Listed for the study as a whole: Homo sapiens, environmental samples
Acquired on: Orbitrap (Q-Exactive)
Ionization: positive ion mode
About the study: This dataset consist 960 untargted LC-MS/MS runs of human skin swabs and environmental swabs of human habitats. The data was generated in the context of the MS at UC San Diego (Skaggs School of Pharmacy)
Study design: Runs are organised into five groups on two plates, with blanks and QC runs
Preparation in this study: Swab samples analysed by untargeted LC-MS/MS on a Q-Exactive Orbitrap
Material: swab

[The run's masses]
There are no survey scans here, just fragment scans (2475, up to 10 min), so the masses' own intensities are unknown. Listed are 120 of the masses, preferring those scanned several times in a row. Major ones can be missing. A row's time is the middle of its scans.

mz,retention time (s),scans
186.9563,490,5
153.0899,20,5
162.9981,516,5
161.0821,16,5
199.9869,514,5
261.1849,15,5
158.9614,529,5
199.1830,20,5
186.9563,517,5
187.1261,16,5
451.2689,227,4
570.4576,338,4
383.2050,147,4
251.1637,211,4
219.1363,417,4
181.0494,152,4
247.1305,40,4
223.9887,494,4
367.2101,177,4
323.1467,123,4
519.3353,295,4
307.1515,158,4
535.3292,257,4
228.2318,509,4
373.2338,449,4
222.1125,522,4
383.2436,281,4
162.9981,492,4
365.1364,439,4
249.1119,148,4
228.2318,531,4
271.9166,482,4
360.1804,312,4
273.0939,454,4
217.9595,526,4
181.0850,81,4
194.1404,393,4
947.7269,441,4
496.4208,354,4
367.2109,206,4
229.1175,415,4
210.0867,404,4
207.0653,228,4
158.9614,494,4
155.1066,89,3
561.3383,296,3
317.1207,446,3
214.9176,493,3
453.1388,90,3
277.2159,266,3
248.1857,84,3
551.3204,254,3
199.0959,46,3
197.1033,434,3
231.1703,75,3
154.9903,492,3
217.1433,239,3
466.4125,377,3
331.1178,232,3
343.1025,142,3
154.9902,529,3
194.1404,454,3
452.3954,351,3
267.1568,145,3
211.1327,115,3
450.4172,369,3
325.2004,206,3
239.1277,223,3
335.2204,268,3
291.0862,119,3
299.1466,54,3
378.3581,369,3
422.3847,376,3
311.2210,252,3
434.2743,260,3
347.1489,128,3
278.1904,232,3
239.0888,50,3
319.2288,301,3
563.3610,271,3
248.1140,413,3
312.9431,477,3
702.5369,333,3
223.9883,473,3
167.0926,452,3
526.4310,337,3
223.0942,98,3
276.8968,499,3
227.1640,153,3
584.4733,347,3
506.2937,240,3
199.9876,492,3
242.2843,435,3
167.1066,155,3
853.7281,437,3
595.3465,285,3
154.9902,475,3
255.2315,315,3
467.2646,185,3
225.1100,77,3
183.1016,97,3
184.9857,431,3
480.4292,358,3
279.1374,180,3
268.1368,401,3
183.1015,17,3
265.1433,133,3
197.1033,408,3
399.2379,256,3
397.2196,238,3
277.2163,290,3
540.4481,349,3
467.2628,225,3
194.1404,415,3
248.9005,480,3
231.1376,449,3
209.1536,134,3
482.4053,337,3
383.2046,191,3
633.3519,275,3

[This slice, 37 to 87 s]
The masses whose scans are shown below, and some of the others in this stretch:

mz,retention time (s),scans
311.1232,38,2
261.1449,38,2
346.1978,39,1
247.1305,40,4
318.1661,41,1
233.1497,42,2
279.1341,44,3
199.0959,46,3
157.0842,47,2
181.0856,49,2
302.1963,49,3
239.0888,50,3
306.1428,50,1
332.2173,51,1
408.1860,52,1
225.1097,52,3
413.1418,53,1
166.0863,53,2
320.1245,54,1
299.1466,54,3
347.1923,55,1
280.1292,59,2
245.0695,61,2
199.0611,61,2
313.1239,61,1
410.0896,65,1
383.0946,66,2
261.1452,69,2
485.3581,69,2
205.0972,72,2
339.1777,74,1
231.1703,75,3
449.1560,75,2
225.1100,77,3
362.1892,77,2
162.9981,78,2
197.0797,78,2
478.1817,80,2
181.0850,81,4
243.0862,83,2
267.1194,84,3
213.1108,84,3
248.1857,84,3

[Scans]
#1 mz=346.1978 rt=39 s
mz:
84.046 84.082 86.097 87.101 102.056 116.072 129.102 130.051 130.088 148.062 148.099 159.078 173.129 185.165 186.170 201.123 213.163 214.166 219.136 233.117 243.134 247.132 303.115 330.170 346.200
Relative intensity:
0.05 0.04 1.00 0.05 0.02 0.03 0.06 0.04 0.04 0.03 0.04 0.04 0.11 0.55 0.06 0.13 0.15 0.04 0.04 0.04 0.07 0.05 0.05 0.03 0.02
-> Ion C15H28N3O6+, likely [M+H]+ of C15H27N3O6; structure open. Estimated probability 0.94. Likely class: Polypeptides.
Peak assignments:
346.200: C15H28N3O6+ (precursor)
243.134: C11H19N2O4+
201.123: C9H17N2O3+
185.165: C10H21N2O+
173.129: C8H17N2O2+
129.102: C6H13N2O+
86.097: C5H12N+

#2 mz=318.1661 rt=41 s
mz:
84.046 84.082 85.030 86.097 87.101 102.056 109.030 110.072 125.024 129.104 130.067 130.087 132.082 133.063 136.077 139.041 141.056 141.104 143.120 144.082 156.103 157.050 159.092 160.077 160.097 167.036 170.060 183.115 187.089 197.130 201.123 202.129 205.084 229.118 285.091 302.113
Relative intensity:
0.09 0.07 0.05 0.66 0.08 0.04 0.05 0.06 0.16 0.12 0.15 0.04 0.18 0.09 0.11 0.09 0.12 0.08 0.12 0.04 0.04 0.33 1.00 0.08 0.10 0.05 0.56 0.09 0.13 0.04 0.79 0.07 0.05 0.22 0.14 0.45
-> Ion C13H24N3O6+, likely [M+H]+ of C13H23N3O6; structure open. This scan alone may not settle the call. Estimated probability 0.91.
Peak assignments:
229.118: C10H17N2O4+
201.123: C9H17N2O3+
170.060: C11H8NO+
159.092: C10H11N2+
157.050: C7H9O4+
125.024: C6H5O3+
110.072: C5H8N3+
86.097: C5H12N+

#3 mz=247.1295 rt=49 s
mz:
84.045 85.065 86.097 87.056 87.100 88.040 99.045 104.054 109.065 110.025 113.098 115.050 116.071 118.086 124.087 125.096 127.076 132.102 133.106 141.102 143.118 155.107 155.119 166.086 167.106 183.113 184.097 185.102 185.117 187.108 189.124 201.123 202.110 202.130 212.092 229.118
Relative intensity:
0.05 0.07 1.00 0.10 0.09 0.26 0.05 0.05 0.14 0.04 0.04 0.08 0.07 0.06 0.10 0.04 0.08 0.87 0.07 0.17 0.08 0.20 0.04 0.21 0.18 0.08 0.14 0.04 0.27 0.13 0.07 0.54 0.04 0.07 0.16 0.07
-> Ion C10H19N2O5+, likely [M+H]+ of C10H18N2O5; structure open. Estimated probability 0.98. Likely class: Carboxylic acids and derivatives.
Peak assignments:
229.118: C10H17N2O4+
212.092: C10H14NO4+
201.123: C9H17N2O3+
189.124: C8H17N2O3+
187.108: C8H15N2O3+
184.097: C9H14NO3+
183.113: C9H15N2O2+
166.086: C9H12NO2+
155.107: C9H15O2+
143.118: C7H15N2O+
141.102: C7H13N2O+
132.102: C6H14NO2+
127.076: C7H11O2+
118.086: C5H12NO2+
116.071: C5H10NO2+
115.050: C4H7N2O2+
109.065: C7H9O+
99.045: C5H7O2+
88.040: C3H6NO2+
87.056: C3H7N2O+
86.097: C5H12N+
85.065: C5H9O+
84.045: C4H6NO+

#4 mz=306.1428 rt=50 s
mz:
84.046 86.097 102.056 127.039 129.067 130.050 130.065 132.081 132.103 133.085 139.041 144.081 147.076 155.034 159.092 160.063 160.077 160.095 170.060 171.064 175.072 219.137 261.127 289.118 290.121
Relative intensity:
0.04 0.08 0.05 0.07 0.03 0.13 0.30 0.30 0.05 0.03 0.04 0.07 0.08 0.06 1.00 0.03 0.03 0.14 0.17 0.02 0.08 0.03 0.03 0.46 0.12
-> Ion C15H20N3O4+, likely [M+H]+ of C15H19N3O4; structure open. Estimated probability 0.75.
Peak assignments:
289.118: C15H17N2O4+
175.072: C6H11N2O4+
170.060: C11H8NO+
159.092: C10H11N2+
155.034: C7H7O4+
147.076: C5H11N2O3+
144.081: C10H10N+
132.081: C9H10N+
130.065: C9H8N+
130.050: C5H8NO3+
127.039: C6H7O3+
86.097: C5H12N+

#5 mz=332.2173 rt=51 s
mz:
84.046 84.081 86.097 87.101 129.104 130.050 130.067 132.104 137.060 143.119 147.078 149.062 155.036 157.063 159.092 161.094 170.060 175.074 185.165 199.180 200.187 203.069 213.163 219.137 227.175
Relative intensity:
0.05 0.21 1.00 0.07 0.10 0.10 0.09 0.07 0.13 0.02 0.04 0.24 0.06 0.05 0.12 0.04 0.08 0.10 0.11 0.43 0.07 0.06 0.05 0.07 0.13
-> Ion C15H30N3O5+, likely [M+H]+ of C15H29N3O5; structure open. Estimated probability 0.83.
Peak assignments:
227.175: C12H23N2O2+
219.137: C14H19O2+
199.180: C11H23N2O+
185.165: C10H21N2O+
170.060: C11H8NO+
159.092: C10H11N2+
137.060: C8H9O2+
130.050: C5H8NO3+
86.097: C5H12N+
84.081: C5H10N+
Ranked candidates for C15H29N3O5 [M+H]+:
0.19 Leu-Leu-Ser, CC(C)CC(N)C(=O)NC(CC(C)C)C(=O)NC(CO)C(=O)O
0.08 Leu-Ser-Leu, CC(C)CC(N)C(=O)NC(CO)C(=O)NC(CC(C)C)C(=O)O
0.07 Ile-Ile-Ser, CCC(C)C(N)C(=O)NC(C(=O)NC(CO)C(=O)O)C(C)CC
0.07 Ile-Ser-Ile, CCC(C)C(N)C(=O)NC(CO)C(=O)NC(C(=O)O)C(C)CC
0.06 Ile-Leu-Ser, CCC(C)C(N)C(=O)NC(CC(C)C)C(=O)NC(CO)C(=O)O
0.53 not listed

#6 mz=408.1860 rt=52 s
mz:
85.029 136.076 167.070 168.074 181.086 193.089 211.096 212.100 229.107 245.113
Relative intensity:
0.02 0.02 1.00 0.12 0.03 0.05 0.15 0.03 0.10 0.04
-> [M+NH4]+ of C17H26O10; a weak lead is COc1cc(CC(O)CO)cc(OC)c1OC1OC(CO)C(O)C(O)C1O or something close to it. Estimated probability 0.53.
Peak assignments:
229.107: C11H17O5+
211.096: C11H15O4+
167.070: C9H11O3+

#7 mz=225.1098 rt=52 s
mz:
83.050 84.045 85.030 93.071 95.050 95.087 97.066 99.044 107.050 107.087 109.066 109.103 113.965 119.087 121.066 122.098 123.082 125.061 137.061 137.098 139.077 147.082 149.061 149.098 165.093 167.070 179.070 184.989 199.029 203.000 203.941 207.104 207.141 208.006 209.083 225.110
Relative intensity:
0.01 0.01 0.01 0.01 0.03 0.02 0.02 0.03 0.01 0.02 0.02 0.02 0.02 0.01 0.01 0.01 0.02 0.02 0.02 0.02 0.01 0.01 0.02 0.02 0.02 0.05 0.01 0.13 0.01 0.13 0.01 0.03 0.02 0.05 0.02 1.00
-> Tentative composition C10H18NaO4+. This scan alone may not settle the call.

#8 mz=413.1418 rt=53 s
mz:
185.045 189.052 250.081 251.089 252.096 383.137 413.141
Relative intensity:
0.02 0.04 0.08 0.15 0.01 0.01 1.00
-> Elutes with scan 6, and together they fit one molecule, C17H26O10, as [M+NH4]+ there and [M+Na]+ here. [M+Na]+ of C17H26O10; a weak lead is COc1cc(CC(O)CO)cc(OC)c1OC1OC(CO)C(O)C(O)C1O or something close to it. Estimated probability 0.63.
Peak assignments:
413.141: C17H26NaO10+ (precursor)
251.089: C11H16NaO5+
250.081: C11H15NaO5+•
189.052: C9H10NaO3+
185.045: C8H9O5+

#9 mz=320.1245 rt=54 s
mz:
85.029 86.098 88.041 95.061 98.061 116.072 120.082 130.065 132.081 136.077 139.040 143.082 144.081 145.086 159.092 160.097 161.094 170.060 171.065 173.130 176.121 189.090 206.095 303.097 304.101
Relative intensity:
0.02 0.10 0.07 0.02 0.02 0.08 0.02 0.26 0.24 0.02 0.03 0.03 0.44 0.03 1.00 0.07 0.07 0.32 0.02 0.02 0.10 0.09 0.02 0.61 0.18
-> [M+H]+ of C15H17N3O5; a weak lead is Tryptophyl-Aspartate, NC(Cc1c[nH]c2ccccc12)C(=O)NC(CC(=O)O)C(=O)O or something close to it. Estimated probability 0.70. Likely class: Carboxylic acids and derivatives.
Peak assignments:
303.097: C15H15N2O5+
170.060: C11H8NO+
159.092: C10H11N2+
144.081: C10H10N+
132.081: C9H10N+
130.065: C9H8N+

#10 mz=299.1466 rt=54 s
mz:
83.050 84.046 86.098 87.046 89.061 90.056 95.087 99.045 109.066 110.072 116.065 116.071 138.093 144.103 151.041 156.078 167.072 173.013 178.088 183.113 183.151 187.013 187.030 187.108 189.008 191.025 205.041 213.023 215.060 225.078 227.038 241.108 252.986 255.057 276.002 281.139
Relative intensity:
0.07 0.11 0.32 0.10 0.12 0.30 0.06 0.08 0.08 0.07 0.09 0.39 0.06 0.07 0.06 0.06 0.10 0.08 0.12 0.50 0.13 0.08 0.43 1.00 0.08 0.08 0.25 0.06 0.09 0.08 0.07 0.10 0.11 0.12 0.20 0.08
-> Small ions: 116.071 C5H10NO2+.

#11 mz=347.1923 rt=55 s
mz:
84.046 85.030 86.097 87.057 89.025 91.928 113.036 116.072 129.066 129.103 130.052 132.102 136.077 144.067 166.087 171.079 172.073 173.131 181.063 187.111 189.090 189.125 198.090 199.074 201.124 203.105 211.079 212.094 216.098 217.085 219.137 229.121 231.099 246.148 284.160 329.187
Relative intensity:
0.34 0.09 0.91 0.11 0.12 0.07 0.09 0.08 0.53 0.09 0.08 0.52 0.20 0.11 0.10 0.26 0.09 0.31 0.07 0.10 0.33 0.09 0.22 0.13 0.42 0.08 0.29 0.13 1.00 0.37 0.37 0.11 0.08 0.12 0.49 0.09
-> Tentative composition C14H27N4O6+. Estimated probability 0.79.
Peak assignments:
284.160: C13H22N3O4+
246.148: C13H18N4O+•
229.121: C13H15N3O+•
219.137: C12H17N3O+•
217.085: C11H11N3O2+•
216.098: C8H14N3O4+
212.094: C13H12N2O+•
201.124: C9H17N2O3+
199.074: C11H9N3O+•
198.090: C11H10N4+•
189.090: C10H11N3O+•
171.079: C10H9N3+•
166.087: C9H12NO2+
132.102: C6H14NO2+
129.103: C6H13N2O+
129.066: C5H9N2O2+
86.097: C5H12N+

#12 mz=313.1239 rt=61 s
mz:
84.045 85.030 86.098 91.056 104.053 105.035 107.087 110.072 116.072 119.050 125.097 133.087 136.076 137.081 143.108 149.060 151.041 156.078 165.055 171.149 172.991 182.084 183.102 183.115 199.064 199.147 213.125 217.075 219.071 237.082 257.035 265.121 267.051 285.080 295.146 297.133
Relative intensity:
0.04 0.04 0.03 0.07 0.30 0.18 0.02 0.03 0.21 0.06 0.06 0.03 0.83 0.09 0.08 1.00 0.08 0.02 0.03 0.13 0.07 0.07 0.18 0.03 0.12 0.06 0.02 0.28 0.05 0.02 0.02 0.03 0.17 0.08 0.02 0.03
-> Unassigned.

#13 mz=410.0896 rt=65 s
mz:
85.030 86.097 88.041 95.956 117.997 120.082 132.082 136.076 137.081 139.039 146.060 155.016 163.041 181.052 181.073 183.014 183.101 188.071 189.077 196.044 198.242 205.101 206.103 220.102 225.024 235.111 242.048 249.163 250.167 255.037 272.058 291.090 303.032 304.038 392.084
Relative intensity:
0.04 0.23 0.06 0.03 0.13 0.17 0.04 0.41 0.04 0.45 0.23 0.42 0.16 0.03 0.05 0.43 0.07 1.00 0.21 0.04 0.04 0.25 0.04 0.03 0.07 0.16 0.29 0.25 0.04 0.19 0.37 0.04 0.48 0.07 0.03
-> Small ions: 139.039 C7H7O3+, 136.076 C8H10NO+, 86.097 C5H12N+. Commonly read as 136.076 (tyrosine immonium), 86.097 (leucine or isoleucine immonium), though other structures fit.

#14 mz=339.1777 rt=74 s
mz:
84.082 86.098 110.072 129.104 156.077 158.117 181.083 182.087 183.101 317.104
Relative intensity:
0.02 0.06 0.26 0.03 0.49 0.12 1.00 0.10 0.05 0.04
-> Tentative composition C16H28NaO6+. Another ion of the same compound would help confirm this. Estimated probability 0.66.
Peak assignments:
183.101: C10H15O3+
181.083: C8H14NaO3+

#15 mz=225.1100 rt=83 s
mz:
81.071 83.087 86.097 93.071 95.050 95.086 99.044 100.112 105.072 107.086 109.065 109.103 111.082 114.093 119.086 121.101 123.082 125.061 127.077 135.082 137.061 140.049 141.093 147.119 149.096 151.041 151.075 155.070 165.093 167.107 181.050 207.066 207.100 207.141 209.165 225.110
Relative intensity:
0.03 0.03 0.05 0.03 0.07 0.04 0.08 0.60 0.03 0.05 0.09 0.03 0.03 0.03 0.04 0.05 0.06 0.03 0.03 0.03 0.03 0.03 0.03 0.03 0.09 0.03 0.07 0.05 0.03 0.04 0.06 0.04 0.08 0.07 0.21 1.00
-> Tentative composition C10H18NaO4+.

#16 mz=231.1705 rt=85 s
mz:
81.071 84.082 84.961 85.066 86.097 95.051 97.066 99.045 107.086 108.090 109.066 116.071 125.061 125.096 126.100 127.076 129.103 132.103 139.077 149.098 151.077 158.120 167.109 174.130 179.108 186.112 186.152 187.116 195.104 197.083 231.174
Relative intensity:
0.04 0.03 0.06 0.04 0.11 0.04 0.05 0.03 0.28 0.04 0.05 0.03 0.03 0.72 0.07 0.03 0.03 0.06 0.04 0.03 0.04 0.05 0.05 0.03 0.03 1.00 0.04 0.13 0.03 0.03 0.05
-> Ion C11H23N2O3+, likely [M+H]+ of C11H22N2O3; structure open. Estimated probability 0.88. Likely class: Carboxylic acids and derivatives. This scan alone may not settle the call.
Peak assignments:
186.112: C9H16NO3+
107.086: C8H11+
86.097: C5H12N+

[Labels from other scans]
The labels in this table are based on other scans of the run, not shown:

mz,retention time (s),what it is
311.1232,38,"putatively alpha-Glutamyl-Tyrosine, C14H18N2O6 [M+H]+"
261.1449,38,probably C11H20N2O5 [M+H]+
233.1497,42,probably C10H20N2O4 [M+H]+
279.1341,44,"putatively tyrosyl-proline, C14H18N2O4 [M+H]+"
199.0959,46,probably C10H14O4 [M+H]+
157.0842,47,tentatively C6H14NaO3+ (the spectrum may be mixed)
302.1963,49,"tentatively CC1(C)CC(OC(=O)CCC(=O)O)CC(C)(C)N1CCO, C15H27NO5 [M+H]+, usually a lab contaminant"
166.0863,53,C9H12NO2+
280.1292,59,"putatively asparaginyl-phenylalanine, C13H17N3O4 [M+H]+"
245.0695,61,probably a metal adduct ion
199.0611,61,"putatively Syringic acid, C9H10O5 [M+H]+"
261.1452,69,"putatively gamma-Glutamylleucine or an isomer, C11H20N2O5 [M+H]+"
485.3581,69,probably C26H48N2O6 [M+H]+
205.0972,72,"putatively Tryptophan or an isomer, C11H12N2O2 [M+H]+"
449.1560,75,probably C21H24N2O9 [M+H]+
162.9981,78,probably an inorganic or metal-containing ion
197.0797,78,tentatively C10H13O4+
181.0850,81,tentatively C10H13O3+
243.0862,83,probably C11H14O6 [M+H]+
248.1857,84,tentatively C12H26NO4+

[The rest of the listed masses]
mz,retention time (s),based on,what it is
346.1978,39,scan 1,probably C15H27N3O6 [M+H]+
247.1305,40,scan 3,probably C10H18N2O5 [M+H]+
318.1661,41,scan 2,probably C13H23N3O6 [M+H]+
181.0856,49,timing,probably [M+H-H2O]+ of the molecule that gives 199.0959 (C10H14O4)
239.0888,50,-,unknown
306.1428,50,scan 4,probably C15H19N3O4 [M+H]+
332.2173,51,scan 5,probably C15H29N3O5 [M+H]+
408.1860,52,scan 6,"tentatively COc1cc(CC(O)CO)cc(OC)c1OC1OC(CO)C(O)C(O)C1O or an isomer, C17H26O10 [M+NH4]+"
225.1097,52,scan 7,tentatively C10H18NaO4+
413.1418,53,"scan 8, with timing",probably [M+Na]+ of the molecule that gives 408.1860 (tentatively COc1cc(CC(O)CO)cc(OC)c1OC1OC(CO)C(O)C(O)C1O or an isomer)
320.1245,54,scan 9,"tentatively Tryptophyl-Aspartate or an isomer, C15H17N3O5 [M+H]+"
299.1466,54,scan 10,unknown
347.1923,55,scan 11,tentatively C14H27N4O6+
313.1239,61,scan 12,unknown
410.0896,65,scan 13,unknown
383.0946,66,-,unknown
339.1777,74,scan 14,tentatively C16H28NaO6+
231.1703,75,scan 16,probably C11H22N2O3 [M+H]+
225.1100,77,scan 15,tentatively C10H18NaO4+
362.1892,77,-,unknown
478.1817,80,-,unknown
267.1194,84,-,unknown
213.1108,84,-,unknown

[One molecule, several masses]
- At 46 s, 2 masses probably come from one molecule, C10H14O4: 199.0959 [M+H]+ and 181.0856 [M+H-H2O]+.
- At 52 s, 2 masses probably come from one molecule, tentatively COc1cc(CC(O)CO)cc(OC)c1OC1OC(CO)C(O)C(O)C1O or an isomer (C17H26O10): 408.1860 [M+NH4]+ and 413.1418 [M+Na]+.